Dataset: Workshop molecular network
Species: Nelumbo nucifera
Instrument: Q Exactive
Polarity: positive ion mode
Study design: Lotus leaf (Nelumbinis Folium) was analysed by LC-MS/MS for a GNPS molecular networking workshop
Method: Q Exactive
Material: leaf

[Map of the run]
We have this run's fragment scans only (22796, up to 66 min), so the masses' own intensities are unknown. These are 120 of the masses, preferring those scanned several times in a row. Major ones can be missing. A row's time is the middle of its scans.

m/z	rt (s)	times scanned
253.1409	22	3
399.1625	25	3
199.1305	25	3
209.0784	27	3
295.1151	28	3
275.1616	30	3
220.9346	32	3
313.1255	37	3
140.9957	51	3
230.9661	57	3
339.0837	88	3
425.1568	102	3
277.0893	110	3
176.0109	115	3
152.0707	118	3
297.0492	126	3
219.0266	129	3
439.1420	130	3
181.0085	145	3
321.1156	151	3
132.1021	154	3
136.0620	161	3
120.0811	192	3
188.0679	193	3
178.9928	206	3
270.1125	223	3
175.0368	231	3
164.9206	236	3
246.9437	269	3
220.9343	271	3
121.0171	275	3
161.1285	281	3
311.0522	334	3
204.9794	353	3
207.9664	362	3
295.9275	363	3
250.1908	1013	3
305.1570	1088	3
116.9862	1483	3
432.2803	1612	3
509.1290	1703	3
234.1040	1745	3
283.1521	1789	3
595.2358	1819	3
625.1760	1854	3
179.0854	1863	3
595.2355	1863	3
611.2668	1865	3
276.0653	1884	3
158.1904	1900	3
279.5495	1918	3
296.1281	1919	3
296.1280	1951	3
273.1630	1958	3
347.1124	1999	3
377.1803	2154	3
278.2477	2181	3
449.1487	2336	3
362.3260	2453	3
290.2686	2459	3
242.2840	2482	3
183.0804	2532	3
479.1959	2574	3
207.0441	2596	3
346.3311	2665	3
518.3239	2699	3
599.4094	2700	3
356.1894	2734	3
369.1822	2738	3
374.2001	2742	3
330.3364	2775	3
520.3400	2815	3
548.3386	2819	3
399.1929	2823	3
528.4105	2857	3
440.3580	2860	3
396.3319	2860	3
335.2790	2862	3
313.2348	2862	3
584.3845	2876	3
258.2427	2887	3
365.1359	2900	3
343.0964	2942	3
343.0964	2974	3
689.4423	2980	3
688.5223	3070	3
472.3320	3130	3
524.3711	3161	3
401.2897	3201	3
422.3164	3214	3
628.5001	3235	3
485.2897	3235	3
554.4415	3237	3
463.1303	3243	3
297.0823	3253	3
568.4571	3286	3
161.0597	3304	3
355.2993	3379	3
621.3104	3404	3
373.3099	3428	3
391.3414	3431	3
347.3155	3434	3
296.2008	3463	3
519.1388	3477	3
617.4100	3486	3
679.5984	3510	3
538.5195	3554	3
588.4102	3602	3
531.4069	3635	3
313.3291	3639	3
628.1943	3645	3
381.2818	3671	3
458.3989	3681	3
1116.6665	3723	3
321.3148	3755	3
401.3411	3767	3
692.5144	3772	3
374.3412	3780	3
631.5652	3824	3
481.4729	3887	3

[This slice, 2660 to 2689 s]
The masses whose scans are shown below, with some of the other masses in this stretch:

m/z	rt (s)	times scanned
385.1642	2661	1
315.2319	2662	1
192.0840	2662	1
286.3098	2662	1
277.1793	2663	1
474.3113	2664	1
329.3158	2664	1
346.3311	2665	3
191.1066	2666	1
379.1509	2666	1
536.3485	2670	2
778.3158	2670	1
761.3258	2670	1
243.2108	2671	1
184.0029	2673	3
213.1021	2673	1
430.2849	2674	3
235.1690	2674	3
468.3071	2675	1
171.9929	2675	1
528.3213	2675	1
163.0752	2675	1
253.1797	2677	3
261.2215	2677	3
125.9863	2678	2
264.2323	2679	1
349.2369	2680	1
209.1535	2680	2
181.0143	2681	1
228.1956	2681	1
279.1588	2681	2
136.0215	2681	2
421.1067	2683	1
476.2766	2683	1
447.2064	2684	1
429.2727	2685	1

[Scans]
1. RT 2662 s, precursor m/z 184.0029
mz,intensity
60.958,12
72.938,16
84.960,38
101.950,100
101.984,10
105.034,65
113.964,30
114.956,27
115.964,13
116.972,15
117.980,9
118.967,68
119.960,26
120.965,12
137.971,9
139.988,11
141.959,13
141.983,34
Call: Reads as inorganic or metal-containing ion.

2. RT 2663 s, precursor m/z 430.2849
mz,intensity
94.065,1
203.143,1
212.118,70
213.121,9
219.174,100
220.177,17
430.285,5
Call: Ion formula probably C28H36N3O+.
Candidates for C28H35N3O [M+H]+, with the chance of each:
  13% CC(C)(C)c1cc(CNC(=Nc2ccccc2)Nc2ccccc2)cc(C(C)(C)C)c1O (in silico)
  87% something else
Fragment ions:
  212.118 = C13H14N3+
  219.174 = C15H23O+
  430.285 = C28H36N3O+ (precursor)

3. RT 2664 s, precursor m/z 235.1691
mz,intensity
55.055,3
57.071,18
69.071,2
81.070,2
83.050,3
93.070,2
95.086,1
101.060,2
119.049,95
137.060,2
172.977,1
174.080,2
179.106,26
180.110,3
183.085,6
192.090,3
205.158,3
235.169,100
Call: Likely formula C15H22O2 ([M+H]+, ion C15H23O2+).
Fragment ions:
  57.071 = C4H9+
  119.049 = C8H7O+
  179.106 = C11H15O2+
  235.169 = C15H23O2+ (precursor)

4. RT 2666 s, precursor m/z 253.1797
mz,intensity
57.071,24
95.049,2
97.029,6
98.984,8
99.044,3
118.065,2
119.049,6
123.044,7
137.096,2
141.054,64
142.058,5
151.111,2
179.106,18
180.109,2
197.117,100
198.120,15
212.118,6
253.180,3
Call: Likely formula C15H24O3 ([M+H]+, ion C15H25O3+).
Candidates for C15H24O3 [M+H]+, with the chance of each:
  7% 5,7-ditert-butyl-8-oxabicyclo[3.2.1]octane-3,6-dione, CC(C)(C)C1C(=O)C2(C(C)(C)C)CC(=O)CC1O2
  4% CC(C)(C)CC(=O)C=CC=CC(=O)OC(C)(C)C (in silico)
  89% something else
Fragment ions:
  57.071 = C4H9+
  97.029 = C5H5O2+
  119.049 = C8H7O+
  123.044 = C7H7O2+
  141.054 = C7H9O3+
  179.106 = C11H15O2+
  197.117 = C11H17O3+
  253.180 = C15H25O3+ (precursor)

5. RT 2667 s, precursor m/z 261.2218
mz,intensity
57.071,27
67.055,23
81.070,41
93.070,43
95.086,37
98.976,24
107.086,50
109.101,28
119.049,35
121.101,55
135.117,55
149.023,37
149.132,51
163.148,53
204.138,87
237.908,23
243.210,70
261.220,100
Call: The ion is C18H29O+.
Fragment ions:
  57.071 = C4H9+
  67.055 = C5H7+
  81.070 = C6H9+
  93.070 = C7H9+
  95.086 = C7H11+
  107.086 = C8H11+
  109.101 = C8H13+
  119.049 = C8H7O+
  121.101 = C9H13+
  135.117 = C10H15+
  149.132 = C11H17+
  163.148 = C12H19+
  243.210 = C18H27+
  261.220 = C18H29O+ (precursor)

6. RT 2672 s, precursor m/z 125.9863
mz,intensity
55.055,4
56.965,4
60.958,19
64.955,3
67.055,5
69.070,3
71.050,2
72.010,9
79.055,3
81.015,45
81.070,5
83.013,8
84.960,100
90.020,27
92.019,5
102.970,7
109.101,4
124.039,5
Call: Unassigned.

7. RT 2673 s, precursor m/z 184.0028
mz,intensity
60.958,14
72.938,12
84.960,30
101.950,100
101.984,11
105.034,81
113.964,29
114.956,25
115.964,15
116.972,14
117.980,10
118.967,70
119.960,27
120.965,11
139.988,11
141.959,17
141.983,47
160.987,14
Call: Reads as inorganic or metal-containing ion.

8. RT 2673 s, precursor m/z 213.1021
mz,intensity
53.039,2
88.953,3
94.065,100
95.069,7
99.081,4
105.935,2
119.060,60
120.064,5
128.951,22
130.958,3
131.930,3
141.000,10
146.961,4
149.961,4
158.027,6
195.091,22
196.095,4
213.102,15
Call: Likely 1,3-Diphenylurea, O=C(Nc1ccccc1)Nc1ccccc1 (C13H12N2O, [M+H]+). Class: Benzene and substituted derivatives.
Candidates for C13H12N2O [M+H]+, with the chance of each:
  73% 1,3-Diphenylurea, O=C(Nc1ccccc1)Nc1ccccc1
  27% something else
Fragment ions:
  94.065 = C6H8N+ (*Nc1ccccc1)
  119.060 = C7H7N2+
  195.091 = C13H11N2+
  213.102 = C13H13N2O+ (precursor)

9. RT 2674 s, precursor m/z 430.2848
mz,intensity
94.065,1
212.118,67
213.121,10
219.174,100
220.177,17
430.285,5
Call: Ion formula probably C28H36N3O+.
Candidates for C28H35N3O [M+H]+, with the chance of each:
  13% CC(C)(C)c1cc(CNC(=Nc2ccccc2)Nc2ccccc2)cc(C(C)(C)C)c1O (in silico)
  87% something else
Fragment ions:
  212.118 = C13H14N3+
  219.174 = C15H23O+
  430.285 = C28H36N3O+ (precursor)

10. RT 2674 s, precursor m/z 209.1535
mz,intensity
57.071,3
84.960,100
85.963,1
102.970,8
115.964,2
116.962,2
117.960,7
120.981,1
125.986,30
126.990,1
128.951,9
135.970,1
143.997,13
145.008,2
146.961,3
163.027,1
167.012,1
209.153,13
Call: Ion formula probably C13H21O2+. The call may need more than this one scan. Some main peaks are unassigned, so the spectrum may be mixed.

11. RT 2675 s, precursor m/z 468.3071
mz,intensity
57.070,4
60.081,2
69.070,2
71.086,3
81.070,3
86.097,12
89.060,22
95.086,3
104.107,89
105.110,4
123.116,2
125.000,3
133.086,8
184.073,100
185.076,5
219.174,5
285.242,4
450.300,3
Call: [M+H]+ of LPC 14:0, C22H46NO7P (rule-based lipid annotation). Branching and the place of the chain on the backbone are not determined.
Fragment ions:
  86.097 = C5H12N+
  89.060 = C4H9O2+
  104.107 = C5H14NO+
  133.086 = C6H13O3+
  184.073 = C5H15NO4P+
  219.174 = C15H23O+

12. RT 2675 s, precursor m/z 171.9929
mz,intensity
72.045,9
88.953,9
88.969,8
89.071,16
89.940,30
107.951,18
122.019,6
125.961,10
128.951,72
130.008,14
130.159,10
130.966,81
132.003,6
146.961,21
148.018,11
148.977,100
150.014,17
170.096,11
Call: Reads as inorganic or metal-containing ion.

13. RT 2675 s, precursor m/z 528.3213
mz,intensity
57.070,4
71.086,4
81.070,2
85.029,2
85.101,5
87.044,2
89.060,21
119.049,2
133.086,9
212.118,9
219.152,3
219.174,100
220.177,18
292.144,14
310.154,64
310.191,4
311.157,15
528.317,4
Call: Low-mass fragments fit 133.086 C6H13O3+, 89.060 C4H9O2+. Possible markers: 89.060 (polyethylene glycol unit).

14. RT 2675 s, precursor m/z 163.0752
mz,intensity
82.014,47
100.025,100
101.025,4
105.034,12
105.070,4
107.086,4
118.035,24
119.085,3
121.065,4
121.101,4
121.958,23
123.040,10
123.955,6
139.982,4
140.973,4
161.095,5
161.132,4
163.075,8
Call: Ion formula probably C10H11O2+. The call may need more than this one scan. Some main peaks are unassigned, so the spectrum may be mixed.

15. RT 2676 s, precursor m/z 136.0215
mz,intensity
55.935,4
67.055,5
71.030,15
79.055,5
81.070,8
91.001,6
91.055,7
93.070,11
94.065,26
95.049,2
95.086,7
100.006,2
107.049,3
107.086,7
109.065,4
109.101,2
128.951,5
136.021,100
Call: Ion formula probably C7H6NS+. The call may need more than this one scan.

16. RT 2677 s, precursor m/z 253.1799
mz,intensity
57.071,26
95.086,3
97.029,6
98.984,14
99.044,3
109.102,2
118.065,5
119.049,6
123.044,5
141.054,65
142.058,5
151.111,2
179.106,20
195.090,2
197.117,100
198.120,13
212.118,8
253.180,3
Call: Likely formula C15H24O3 ([M+H]+, ion C15H25O3+).
Candidates for C15H24O3 [M+H]+, with the chance of each:
  7% 5,7-ditert-butyl-8-oxabicyclo[3.2.1]octane-3,6-dione, CC(C)(C)C1C(=O)C2(C(C)(C)C)CC(=O)CC1O2
  4% CC(C)(C)CC(=O)C=CC=CC(=O)OC(C)(C)C (in silico)
  89% something else
Fragment ions:
  57.071 = C4H9+
  97.029 = C5H5O2+
  119.049 = C8H7O+
  123.044 = C7H7O2+
  141.054 = C7H9O3+
  179.106 = C11H15O2+
  197.117 = C11H17O3+
  253.180 = C15H25O3+ (precursor)

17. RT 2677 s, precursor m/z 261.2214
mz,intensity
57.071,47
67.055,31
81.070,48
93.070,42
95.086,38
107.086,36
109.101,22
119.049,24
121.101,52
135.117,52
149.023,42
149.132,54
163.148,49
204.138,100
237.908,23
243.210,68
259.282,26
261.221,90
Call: The ion is C18H29O+.
Fragment ions:
  57.071 = C4H9+
  67.055 = C5H7+
  81.070 = C6H9+
  93.070 = C7H9+
  95.086 = C7H11+
  107.086 = C8H11+
  109.101 = C8H13+
  119.049 = C8H7O+
  121.101 = C9H13+
  135.117 = C10H15+
  149.132 = C11H17+
  163.148 = C12H19+
  243.210 = C18H27+
  261.221 = C18H29O+ (precursor)

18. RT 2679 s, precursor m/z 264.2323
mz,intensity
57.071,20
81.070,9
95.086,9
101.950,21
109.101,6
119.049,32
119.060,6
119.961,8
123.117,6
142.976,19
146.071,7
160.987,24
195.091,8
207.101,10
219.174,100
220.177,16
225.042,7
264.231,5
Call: The ion is C17H30NO+. Class: Benzene and substituted derivatives.
Fragment ions:
  57.071 = C4H9+
  81.070 = C6H9+
  95.086 = C7H11+
  109.101 = C8H13+
  119.049 = C8H7O+
  123.117 = C9H15+
  219.174 = C15H23O+
  264.231 = C17H30NO+ (precursor)

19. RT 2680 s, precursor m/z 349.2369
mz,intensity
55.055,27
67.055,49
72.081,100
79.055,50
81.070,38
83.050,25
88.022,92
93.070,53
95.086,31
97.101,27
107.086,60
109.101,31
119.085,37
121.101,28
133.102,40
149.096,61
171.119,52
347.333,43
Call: The ion is C21H33O4+.
Fragment ions:
  55.055 = C4H7+
  67.055 = C5H7+
  79.055 = C6H7+
  81.070 = C6H9+
  83.050 = C5H7O+
  93.070 = C7H9+
  95.086 = C7H11+
  97.101 = C7H13+
  107.086 = C8H11+
  109.101 = C8H13+
  119.085 = C9H11+
  121.101 = C9H13+
  133.102 = C10H13+
  149.096 = C10H13O+

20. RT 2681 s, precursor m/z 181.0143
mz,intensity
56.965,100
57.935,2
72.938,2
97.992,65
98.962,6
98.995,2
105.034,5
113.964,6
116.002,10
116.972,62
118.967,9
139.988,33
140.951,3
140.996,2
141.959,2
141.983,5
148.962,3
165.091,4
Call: Reads as inorganic or metal-containing ion.

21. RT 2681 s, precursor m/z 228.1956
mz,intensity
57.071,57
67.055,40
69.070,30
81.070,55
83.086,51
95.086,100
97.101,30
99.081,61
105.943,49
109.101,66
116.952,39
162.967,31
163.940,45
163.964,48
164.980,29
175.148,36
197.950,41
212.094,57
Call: The ion is C13H26NO2+.
Fragment ions:
  57.071 = C4H9+
  67.055 = C5H7+
  69.070 = C5H9+
  81.070 = C6H9+
  83.086 = C6H11+
  95.086 = C7H11+
  97.101 = C7H13+
  99.081 = C6H11O+
  109.101 = C8H13+
  175.148 = C13H19+

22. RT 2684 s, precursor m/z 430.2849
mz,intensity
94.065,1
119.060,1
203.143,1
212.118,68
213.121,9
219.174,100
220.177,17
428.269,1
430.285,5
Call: Ion formula probably C28H36N3O+.
Candidates for C28H35N3O [M+H]+, with the chance of each:
  13% CC(C)(C)c1cc(CNC(=Nc2ccccc2)Nc2ccccc2)cc(C(C)(C)C)c1O (in silico)
  87% something else
Fragment ions:
  212.118 = C13H14N3+
  219.174 = C15H23O+
  430.285 = C28H36N3O+ (precursor)

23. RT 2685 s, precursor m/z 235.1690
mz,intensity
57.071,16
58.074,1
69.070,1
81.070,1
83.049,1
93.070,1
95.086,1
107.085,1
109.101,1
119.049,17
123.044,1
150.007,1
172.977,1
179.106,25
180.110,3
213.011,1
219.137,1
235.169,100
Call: Likely 3,5-Ditert-butyl-4-hydroxybenzaldehyde, CC(C)(C)c1cc(C=O)cc(C(C)(C)C)c1O (C15H22O2, [M+H]+).
Candidates for C15H22O2 [M+H]+, with the chance of each:
  74% 3,5-Ditert-butyl-4-hydroxybenzaldehyde, CC(C)(C)c1cc(C=O)cc(C(C)(C)C)c1O
  17% 3,5-Di-tert-butylsalicylaldehyde, CC(C)(C)c1cc(C=O)c(O)c(C(C)(C)C)c1
  9% something else
Fragment ions:
  57.071 = C4H9+ (*C(C)(C)C)
  81.070 = C6H9+
  95.086 = C7H11+
  109.101 = C8H13+
  119.049 = C8H7O+
  123.044 = C7H7O2+
  179.106 = C11H15O2+ (*c1cc(C=O)cc(C(C)(C)C)c1O)
  235.169 = C15H23O2+ (precursor)

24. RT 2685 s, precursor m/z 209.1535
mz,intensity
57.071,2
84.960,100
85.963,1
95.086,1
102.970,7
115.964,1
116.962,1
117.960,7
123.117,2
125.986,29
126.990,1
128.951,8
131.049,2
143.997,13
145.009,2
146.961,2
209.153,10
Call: Ion formula probably C13H21O2+. The call may need more than this one scan. Some main peaks are unassigned, so the spectrum may be mixed.

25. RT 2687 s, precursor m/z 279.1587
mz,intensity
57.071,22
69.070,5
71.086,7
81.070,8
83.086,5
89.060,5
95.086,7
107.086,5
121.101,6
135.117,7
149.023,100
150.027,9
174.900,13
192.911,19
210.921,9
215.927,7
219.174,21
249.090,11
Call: Likely formula C16H22O4 ([M+H]+, ion C16H23O4+). Class: Benzene and substituted derivatives.
Candidates for C16H22O4 [M+H]+, with the chance of each:
  18% Dibutyl phthalate, CCCCOC(=O)c1ccccc1C(=O)OCCCC
  6% Diisobutyl phthalate, CC(C)COC(=O)c1ccccc1C(=O)OCC(C)C
  3% MEHP, CCCCC(CC)COC(=O)c1ccccc1C(=O)O
  73% something else
Fragment ions:
  57.071 = C4H9+
  69.070 = C5H9+
  71.086 = C5H11+
  81.070 = C6H9+
  83.086 = C6H11+
  95.086 = C7H11+
  107.086 = C8H11+
  121.101 = C9H13+
  135.117 = C10H15+
  149.023 = C8H5O3+

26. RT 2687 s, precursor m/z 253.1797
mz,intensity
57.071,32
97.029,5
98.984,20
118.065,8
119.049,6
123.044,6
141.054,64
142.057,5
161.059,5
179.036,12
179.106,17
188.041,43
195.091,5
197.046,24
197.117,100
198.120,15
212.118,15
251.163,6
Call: Likely formula C15H24O3 ([M+H]+, ion C15H25O3+).
Fragment ions:
  57.071 = C4H9+
  97.029 = C5H5O2+
  119.049 = C8H7O+
  123.044 = C7H7O2+
  141.054 = C7H9O3+
  179.106 = C11H15O2+
  197.117 = C11H17O3+

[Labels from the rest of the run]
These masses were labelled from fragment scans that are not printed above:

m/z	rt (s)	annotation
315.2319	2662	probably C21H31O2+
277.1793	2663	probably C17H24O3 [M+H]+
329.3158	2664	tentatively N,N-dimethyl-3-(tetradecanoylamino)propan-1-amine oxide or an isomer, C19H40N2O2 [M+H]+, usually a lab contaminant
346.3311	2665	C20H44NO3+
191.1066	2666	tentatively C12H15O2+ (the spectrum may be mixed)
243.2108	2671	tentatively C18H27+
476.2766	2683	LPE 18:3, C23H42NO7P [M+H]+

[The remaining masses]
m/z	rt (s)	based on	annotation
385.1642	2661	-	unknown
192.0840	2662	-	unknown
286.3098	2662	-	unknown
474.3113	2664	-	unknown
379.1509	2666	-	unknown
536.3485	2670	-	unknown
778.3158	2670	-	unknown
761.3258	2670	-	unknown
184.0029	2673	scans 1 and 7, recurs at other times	probably an inorganic or metal-containing ion (perhaps background, or a peak's tail)
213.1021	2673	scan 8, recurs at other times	likely 1,3-Diphenylurea, C13H12N2O [M+H]+, usually a lab contaminant (perhaps background, or a peak's tail)
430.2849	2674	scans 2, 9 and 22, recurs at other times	tentatively C28H36N3O+ (perhaps background, or a peak's tail)
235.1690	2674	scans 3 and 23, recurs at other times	likely 3,5-Ditert-butyl-4-hydroxybenzaldehyde, C15H22O2 [M+H]+, usually a lab contaminant (perhaps background, or a peak's tail)
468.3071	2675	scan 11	LPC 14:0, C22H46NO7P [M+H]+
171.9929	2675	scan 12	probably an inorganic or metal-containing ion
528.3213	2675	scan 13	unknown
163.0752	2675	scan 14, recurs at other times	tentatively C10H11O2+ (the spectrum may be mixed) (perhaps background, or a peak's tail)
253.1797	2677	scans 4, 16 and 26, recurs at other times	probably C15H24O3 [M+H]+ (perhaps background, or a peak's tail)
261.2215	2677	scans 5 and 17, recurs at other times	C18H29O+ (perhaps background, or a peak's tail)
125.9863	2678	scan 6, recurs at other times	unknown (perhaps background, or a peak's tail)
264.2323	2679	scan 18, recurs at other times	C17H30NO+ (perhaps background, or a peak's tail)
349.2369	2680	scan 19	C21H33O4+
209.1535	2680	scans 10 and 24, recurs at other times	tentatively C13H21O2+ (the spectrum may be mixed) (perhaps background, or a peak's tail)
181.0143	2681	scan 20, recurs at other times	probably an inorganic or metal-containing ion (perhaps background, or a peak's tail)
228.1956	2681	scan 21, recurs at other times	C13H26NO2+ (perhaps background, or a peak's tail)
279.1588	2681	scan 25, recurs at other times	probably C16H22O4 [M+H]+ (perhaps background, or a peak's tail)
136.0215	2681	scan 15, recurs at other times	tentatively C7H6NS+ (perhaps background, or a peak's tail)
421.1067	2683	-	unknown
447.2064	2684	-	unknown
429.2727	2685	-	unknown